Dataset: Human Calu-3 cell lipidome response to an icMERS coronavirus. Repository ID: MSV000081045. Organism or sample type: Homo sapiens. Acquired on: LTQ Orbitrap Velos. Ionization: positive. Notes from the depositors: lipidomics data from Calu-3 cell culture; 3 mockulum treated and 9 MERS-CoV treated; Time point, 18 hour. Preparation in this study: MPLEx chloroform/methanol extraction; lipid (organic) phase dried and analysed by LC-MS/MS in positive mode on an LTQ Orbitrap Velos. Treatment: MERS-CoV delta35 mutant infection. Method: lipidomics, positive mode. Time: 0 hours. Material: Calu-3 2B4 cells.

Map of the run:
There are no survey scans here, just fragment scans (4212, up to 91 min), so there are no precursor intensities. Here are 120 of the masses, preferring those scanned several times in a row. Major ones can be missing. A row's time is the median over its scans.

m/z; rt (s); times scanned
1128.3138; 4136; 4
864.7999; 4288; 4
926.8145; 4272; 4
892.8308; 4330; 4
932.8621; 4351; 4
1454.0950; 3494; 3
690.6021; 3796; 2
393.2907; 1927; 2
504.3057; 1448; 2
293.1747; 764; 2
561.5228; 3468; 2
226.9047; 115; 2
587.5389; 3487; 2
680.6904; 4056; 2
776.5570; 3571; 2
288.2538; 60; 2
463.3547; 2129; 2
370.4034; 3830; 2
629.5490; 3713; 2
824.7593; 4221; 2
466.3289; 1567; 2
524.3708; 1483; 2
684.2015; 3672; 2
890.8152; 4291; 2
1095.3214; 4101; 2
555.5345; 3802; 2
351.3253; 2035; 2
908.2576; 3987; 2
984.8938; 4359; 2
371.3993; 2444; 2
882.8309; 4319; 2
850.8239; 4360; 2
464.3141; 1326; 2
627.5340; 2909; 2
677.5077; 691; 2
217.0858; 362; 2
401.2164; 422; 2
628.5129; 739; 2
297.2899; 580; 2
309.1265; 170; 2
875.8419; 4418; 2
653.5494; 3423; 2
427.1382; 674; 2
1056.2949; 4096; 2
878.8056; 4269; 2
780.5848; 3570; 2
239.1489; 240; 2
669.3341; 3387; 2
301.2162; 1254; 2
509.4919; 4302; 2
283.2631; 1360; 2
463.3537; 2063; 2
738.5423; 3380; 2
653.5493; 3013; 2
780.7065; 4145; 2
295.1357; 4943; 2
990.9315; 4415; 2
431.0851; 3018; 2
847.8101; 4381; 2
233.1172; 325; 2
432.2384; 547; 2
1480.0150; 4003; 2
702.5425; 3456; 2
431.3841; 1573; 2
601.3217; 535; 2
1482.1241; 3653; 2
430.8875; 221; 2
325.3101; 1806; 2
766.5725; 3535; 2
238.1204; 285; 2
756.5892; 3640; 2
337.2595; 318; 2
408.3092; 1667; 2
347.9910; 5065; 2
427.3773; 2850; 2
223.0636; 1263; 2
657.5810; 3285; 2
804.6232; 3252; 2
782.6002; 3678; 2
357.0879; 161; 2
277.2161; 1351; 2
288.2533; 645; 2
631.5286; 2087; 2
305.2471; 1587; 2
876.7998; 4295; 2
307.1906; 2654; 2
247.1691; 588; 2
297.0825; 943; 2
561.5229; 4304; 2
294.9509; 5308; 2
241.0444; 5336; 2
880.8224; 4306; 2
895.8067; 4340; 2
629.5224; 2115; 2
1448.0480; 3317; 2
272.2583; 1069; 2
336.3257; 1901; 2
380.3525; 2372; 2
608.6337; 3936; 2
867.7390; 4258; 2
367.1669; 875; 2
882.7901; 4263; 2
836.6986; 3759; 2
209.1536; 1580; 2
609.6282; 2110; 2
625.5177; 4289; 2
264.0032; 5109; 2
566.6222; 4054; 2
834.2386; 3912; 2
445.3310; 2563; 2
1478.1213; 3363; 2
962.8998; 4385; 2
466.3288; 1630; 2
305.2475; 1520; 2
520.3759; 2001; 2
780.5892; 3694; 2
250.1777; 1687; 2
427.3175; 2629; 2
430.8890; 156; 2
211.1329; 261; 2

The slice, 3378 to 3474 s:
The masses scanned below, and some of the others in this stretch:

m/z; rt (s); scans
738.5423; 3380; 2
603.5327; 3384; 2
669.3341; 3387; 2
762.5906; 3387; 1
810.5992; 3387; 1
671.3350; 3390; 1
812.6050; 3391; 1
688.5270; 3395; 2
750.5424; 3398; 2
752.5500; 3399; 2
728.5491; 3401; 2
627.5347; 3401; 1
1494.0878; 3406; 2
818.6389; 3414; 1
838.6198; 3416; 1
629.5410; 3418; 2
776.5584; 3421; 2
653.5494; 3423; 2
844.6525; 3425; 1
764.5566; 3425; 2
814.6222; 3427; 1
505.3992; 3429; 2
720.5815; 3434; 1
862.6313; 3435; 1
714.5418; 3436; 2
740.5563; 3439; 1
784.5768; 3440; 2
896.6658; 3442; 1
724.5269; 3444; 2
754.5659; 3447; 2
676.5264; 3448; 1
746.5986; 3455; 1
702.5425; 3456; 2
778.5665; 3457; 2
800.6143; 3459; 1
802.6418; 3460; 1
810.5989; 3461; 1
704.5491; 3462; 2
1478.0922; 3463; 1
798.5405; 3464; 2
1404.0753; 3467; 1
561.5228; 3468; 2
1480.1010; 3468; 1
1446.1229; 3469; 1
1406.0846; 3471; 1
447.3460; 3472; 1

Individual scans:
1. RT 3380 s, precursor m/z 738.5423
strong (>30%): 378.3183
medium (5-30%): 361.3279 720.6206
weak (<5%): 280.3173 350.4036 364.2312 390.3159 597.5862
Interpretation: The ion is C42H77NO7P+. A better scan would help confirm this.

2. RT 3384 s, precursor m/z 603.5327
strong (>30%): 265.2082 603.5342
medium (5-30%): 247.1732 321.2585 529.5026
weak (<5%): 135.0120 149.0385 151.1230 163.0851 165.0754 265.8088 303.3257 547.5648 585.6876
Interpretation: The ion is C39H71O4+. A better scan would help confirm this.

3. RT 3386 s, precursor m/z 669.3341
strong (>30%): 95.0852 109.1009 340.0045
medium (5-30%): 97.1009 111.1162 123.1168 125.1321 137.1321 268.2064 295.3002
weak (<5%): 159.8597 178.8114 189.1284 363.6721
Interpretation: Small ions: 137.1321 C10H17+, 125.1321 C9H17+, 123.1168 C9H15+, 111.1162 C8H15+, 109.1009 C8H13+, 97.1009 C7H13+, 95.0852 C7H11+.

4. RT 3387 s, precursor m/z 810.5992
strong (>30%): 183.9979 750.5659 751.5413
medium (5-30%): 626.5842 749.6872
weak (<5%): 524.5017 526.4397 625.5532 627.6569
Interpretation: Tentative composition C46H85NO8P+. A better scan would help confirm this. Some main peaks are unassigned, so the spectrum may be mixed.

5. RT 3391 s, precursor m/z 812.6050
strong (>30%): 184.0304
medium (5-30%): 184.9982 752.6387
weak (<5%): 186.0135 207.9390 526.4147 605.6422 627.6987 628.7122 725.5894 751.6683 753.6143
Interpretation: Tentative composition C46H85NO8P+. What was isolated is the M+2 isotope of that ion. (p = 0.58)

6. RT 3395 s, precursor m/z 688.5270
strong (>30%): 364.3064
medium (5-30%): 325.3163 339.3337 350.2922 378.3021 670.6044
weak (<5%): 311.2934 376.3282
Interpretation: The ion is C38H75NO7P+. A better scan would help confirm this.

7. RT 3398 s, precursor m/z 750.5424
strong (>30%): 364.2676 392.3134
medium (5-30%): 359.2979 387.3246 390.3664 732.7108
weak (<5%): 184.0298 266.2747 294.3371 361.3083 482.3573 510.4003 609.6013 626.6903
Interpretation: Tentative composition C43H77NO7P+.

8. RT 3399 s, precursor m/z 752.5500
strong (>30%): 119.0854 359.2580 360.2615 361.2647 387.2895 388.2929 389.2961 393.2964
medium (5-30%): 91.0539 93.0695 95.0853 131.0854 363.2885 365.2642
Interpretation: Small ions: 131.0854 C10H11+, 119.0854 C9H11+, 95.0853 C7H11+, 93.0695 C7H9+, 91.0539 C7H7+. Commonly read as 91.0539 (benzyl or tropylium), though other structures fit.

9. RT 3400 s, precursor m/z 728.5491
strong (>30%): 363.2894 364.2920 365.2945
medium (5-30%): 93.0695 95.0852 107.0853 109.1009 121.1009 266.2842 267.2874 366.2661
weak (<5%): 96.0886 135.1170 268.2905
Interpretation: Small ions: 121.1009 C9H13+, 109.1009 C8H13+, 107.0853 C8H11+, 95.0852 C7H11+, 93.0695 C7H9+.

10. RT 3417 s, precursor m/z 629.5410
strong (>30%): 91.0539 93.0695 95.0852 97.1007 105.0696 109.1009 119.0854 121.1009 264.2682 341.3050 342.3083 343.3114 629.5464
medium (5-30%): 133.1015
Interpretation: Small ions: 133.1015 C10H13+, 121.1009 C9H13+, 119.0854 C9H11+, 109.1009 C8H13+, 105.0696 C8H9+, 97.1007 C7H13+, 95.0852 C7H11+, 93.0695 C7H9+, 91.0539 C7H7+. Commonly read as 91.0539 (benzyl or tropylium), though other structures fit.

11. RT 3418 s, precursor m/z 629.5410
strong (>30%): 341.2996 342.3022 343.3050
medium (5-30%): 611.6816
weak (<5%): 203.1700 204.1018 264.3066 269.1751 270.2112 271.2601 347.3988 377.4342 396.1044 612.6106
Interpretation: Tentative composition C41H71O4+. What was isolated is the M+2 isotope of that ion.

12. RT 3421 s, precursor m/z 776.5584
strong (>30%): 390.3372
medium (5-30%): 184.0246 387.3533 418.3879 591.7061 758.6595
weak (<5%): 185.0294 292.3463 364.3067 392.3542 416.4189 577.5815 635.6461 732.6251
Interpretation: Tentative composition C45H79NO7P+. (p = 0.79).
Peak formulas, by exact mass: 390.3372 C25H44NO2+; 418.3879 C24H52NO4+

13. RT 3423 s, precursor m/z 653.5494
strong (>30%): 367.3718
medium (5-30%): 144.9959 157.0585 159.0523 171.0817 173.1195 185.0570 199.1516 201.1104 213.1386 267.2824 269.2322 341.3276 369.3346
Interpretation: The ion is C43H73O4+. A better scan would help confirm this.

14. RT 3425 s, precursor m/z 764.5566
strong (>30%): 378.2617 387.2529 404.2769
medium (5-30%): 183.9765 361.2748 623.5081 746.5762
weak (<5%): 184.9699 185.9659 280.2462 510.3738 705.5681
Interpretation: Tentative composition C44H79NO7P+. A better scan would help confirm this.

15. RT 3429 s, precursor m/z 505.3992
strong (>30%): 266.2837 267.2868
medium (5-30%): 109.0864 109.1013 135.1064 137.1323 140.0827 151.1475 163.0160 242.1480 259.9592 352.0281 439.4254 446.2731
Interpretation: Tentative composition C30H53N2O4+. (p = 0.74).
Peak formulas, by exact mass: 109.1013 C8H13+; 137.1323 C10H17+; 151.1475 C11H19+; 266.2837 C18H36N+

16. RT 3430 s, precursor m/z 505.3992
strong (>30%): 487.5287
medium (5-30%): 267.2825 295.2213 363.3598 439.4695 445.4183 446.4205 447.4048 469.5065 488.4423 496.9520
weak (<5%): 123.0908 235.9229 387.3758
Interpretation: Tentative composition C30H53N2O4+. A better scan would help confirm this.

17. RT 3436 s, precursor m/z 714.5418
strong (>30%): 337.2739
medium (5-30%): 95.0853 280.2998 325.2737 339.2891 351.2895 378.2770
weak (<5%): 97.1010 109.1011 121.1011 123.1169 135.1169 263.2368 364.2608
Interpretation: The ion is C40H77NO7P+. (p = 0.99). Class: Glycerophospholipids.
Peak formulas, by exact mass: 95.0853 C7H11+; 109.1011 C8H13+; 280.2998 C19H38N+; 325.2737 C20H37O3+; 337.2739 C21H37O3+; 339.2891 C21H39O3+; 351.2895 C22H39O3+; 378.2770 C19H41NO4P+

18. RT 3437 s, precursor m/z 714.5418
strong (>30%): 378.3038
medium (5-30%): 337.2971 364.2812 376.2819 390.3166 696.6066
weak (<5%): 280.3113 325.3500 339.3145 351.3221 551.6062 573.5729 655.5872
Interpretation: The ion is C40H77NO7P+. (p = 0.97). Class: Glycerophospholipids. A better scan would help confirm this.
Peak formulas, by exact mass: 390.3166 C28H40N+

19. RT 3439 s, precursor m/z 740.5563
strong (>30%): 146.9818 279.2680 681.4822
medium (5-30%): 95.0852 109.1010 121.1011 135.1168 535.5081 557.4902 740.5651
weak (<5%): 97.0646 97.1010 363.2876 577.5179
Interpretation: C40H80NNaO7P+; most likely C40H80NO7P as [M+Na]+. No structure assigned. (p = 0.88). Class: Glycerophospholipids.
Peak formulas, by exact mass: 95.0852 C7H11+; 97.0646 C6H9O+; 109.1010 C8H13+; 121.1011 C9H13+; 135.1168 C10H15+; 146.9818 C2H5NaO4P+; 279.2680 C19H35O+; 535.5081 C35H67O3+; 681.4822 C37H71NaO7P+

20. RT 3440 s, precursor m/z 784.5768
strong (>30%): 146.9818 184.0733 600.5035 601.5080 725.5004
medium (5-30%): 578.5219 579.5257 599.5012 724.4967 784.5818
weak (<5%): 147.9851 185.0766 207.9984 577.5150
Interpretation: Tentative composition C42H84NNaO8P+. (p = 0.63). Class: Glycerophospholipids.
Peak formulas, by exact mass: 146.9818 C2H5NaO4P+; 577.5150 C35H70NaO4+; 784.5818 C42H84NNaO8P+ (precursor)

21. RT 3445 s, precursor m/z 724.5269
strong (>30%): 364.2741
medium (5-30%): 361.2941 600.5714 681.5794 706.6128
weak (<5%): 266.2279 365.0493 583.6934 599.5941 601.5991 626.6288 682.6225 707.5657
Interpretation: The ion is C41H75NO7P+. (p = 0.98). Class: Glycerophospholipids. A better scan would help confirm this.
Peak formulas, by exact mass: 600.5714 C40H74NO2+

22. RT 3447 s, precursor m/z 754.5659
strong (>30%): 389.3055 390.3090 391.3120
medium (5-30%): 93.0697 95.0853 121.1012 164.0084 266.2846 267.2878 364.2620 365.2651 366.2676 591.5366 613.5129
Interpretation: Small ions: 121.1012 C9H13+, 95.0853 C7H11+, 93.0697 C7H9+.

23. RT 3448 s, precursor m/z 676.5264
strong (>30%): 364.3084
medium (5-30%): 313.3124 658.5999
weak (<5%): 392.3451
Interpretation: The ion is C37H75NO7P+. (p = 0.96) Class: Glycerophospholipids. A better scan would help confirm this.

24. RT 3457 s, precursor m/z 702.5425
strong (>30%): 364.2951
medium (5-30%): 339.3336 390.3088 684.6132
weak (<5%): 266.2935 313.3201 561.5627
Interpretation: Tentative composition C39H77NO7P+. A better scan would help confirm this.

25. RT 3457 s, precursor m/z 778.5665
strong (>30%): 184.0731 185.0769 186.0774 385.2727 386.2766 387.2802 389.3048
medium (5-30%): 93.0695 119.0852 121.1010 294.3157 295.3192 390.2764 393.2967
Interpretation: Small ions: 121.1010 C9H13+, 119.0852 C9H11+, 93.0695 C7H9+.

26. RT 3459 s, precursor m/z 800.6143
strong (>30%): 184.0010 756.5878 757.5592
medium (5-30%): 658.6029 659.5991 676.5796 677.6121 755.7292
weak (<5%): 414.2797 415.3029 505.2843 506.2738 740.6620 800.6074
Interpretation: C45H87NO8P+; most likely C45H86NO8P as [M+H]+. No structure assigned. (p = 0.72).
Peak formulas, by exact mass: 184.0010 C3H7NO6P+; 659.5991 C43H79O4+; 676.5796 C42H79NO3P+; 756.5878 C43H83NO7P+; 757.5592 C42H80NO8P+•; 800.6074 C45H87NO8P+ (precursor)

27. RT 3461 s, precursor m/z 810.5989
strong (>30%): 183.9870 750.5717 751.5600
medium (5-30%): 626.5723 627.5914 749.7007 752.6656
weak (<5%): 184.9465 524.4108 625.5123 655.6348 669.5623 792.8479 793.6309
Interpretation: Tentative composition C46H85NO8P+.

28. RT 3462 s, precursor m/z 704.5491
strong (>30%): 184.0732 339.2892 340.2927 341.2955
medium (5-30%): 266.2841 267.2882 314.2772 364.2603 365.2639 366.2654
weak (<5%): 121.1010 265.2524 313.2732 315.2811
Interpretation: Tentative composition C39H77NO7P+. What was isolated is the M+2 isotope of that ion. (p = 0.81)

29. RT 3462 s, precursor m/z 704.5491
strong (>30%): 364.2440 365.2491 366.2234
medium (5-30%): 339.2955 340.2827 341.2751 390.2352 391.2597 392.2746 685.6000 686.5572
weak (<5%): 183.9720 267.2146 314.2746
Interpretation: Tentative composition C39H77NO7P+. What was isolated is the M+2 isotope of that ion.

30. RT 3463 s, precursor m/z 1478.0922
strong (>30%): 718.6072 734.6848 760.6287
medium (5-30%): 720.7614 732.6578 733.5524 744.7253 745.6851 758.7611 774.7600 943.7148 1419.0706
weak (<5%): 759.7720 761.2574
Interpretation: Tentative composition C82H156N2NaO14P2+. This ion alone may not settle the call. Some main peaks are unassigned, so the spectrum may be mixed.

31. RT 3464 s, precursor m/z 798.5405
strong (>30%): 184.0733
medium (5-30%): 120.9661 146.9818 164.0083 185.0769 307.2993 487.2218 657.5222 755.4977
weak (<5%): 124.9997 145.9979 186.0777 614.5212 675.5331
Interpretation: Tentative composition C45H78NNaO7P+. (p = 0.85). Class: Glycerophospholipids.
Peak formulas, by exact mass: 146.9818 C2H5NaO4P+; 164.0083 C2H8NNaO4P+; 307.2993 C21H39O+; 487.2218 C25H37NaO6P+; 755.4977 C43H73NaO7P+

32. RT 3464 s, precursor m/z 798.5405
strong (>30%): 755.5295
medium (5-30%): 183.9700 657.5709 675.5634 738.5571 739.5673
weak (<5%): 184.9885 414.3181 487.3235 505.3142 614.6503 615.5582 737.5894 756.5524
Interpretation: Tentative composition C45H78NNaO7P+. A better scan would help confirm this.

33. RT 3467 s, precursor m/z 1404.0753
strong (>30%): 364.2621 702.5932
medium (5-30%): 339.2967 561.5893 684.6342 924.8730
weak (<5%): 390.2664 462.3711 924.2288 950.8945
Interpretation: The ion is C78H153N2O14P2+. This ion alone may not settle the call. Some main peaks are unassigned, so the spectrum may be mixed.

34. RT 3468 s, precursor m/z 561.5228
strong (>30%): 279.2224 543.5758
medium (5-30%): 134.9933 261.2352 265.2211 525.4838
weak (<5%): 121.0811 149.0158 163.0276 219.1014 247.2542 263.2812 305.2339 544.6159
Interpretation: Tentative composition C37H69O3+. A better scan would help confirm this. Some main peaks are unassigned, so the spectrum may be mixed.

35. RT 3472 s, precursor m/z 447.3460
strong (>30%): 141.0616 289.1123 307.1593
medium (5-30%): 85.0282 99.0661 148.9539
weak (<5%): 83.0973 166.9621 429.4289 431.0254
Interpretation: Small ions: 99.0661 C3H7N4+, 85.0282 C4H5O2+.

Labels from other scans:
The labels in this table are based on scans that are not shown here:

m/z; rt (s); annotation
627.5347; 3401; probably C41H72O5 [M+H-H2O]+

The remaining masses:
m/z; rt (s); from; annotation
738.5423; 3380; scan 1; probably C42H77NO7P+
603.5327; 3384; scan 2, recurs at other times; probably C39H71O4+ (perhaps background, or a peak's tail)
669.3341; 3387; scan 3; no label
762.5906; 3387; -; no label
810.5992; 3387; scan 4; tentatively C46H85NO8P+ (the spectrum may be mixed)
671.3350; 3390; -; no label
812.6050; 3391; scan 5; perhaps an isotope peak of C46H85NO8P+
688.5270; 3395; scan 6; probably C38H75NO7P+
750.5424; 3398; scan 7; tentatively C43H77NO7P+
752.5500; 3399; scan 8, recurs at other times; no label (perhaps background, or a peak's tail)
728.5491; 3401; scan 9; no label
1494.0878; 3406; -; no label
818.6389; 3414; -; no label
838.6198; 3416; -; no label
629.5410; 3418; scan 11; perhaps an isotope peak of C41H71O4+
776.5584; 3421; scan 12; tentatively C45H79NO7P+
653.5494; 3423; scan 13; probably C43H73O4+
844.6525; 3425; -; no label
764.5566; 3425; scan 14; tentatively C44H79NO7P+
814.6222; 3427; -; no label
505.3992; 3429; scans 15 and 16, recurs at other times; tentatively C30H53N2O4+ (perhaps background, or a peak's tail)
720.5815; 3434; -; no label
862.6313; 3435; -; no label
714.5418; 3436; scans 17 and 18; C40H77NO7P+
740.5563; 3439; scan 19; probably C40H80NO7P [M+Na]+
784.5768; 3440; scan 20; tentatively C42H84NNaO8P+
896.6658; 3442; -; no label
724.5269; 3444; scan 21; probably C41H75NO7P+
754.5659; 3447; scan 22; no label
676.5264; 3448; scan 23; probably C37H75NO7P+
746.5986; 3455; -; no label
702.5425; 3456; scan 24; tentatively C39H77NO7P+
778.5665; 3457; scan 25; no label
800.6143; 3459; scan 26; probably C45H86NO8P [M+H]+
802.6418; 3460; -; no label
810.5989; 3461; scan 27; tentatively C46H85NO8P+
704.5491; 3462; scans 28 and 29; perhaps an isotope peak of C39H77NO7P+
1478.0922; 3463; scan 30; tentatively C82H156N2NaO14P2+ (the spectrum may be mixed)
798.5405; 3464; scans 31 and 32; tentatively C45H78NNaO7P+
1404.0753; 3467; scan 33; probably C78H153N2O14P2+ (the spectrum may be mixed)
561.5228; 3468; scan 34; tentatively C37H69O3+ (the spectrum may be mixed)
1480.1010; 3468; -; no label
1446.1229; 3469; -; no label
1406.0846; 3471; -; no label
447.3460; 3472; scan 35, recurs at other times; no label (perhaps background, or a peak's tail)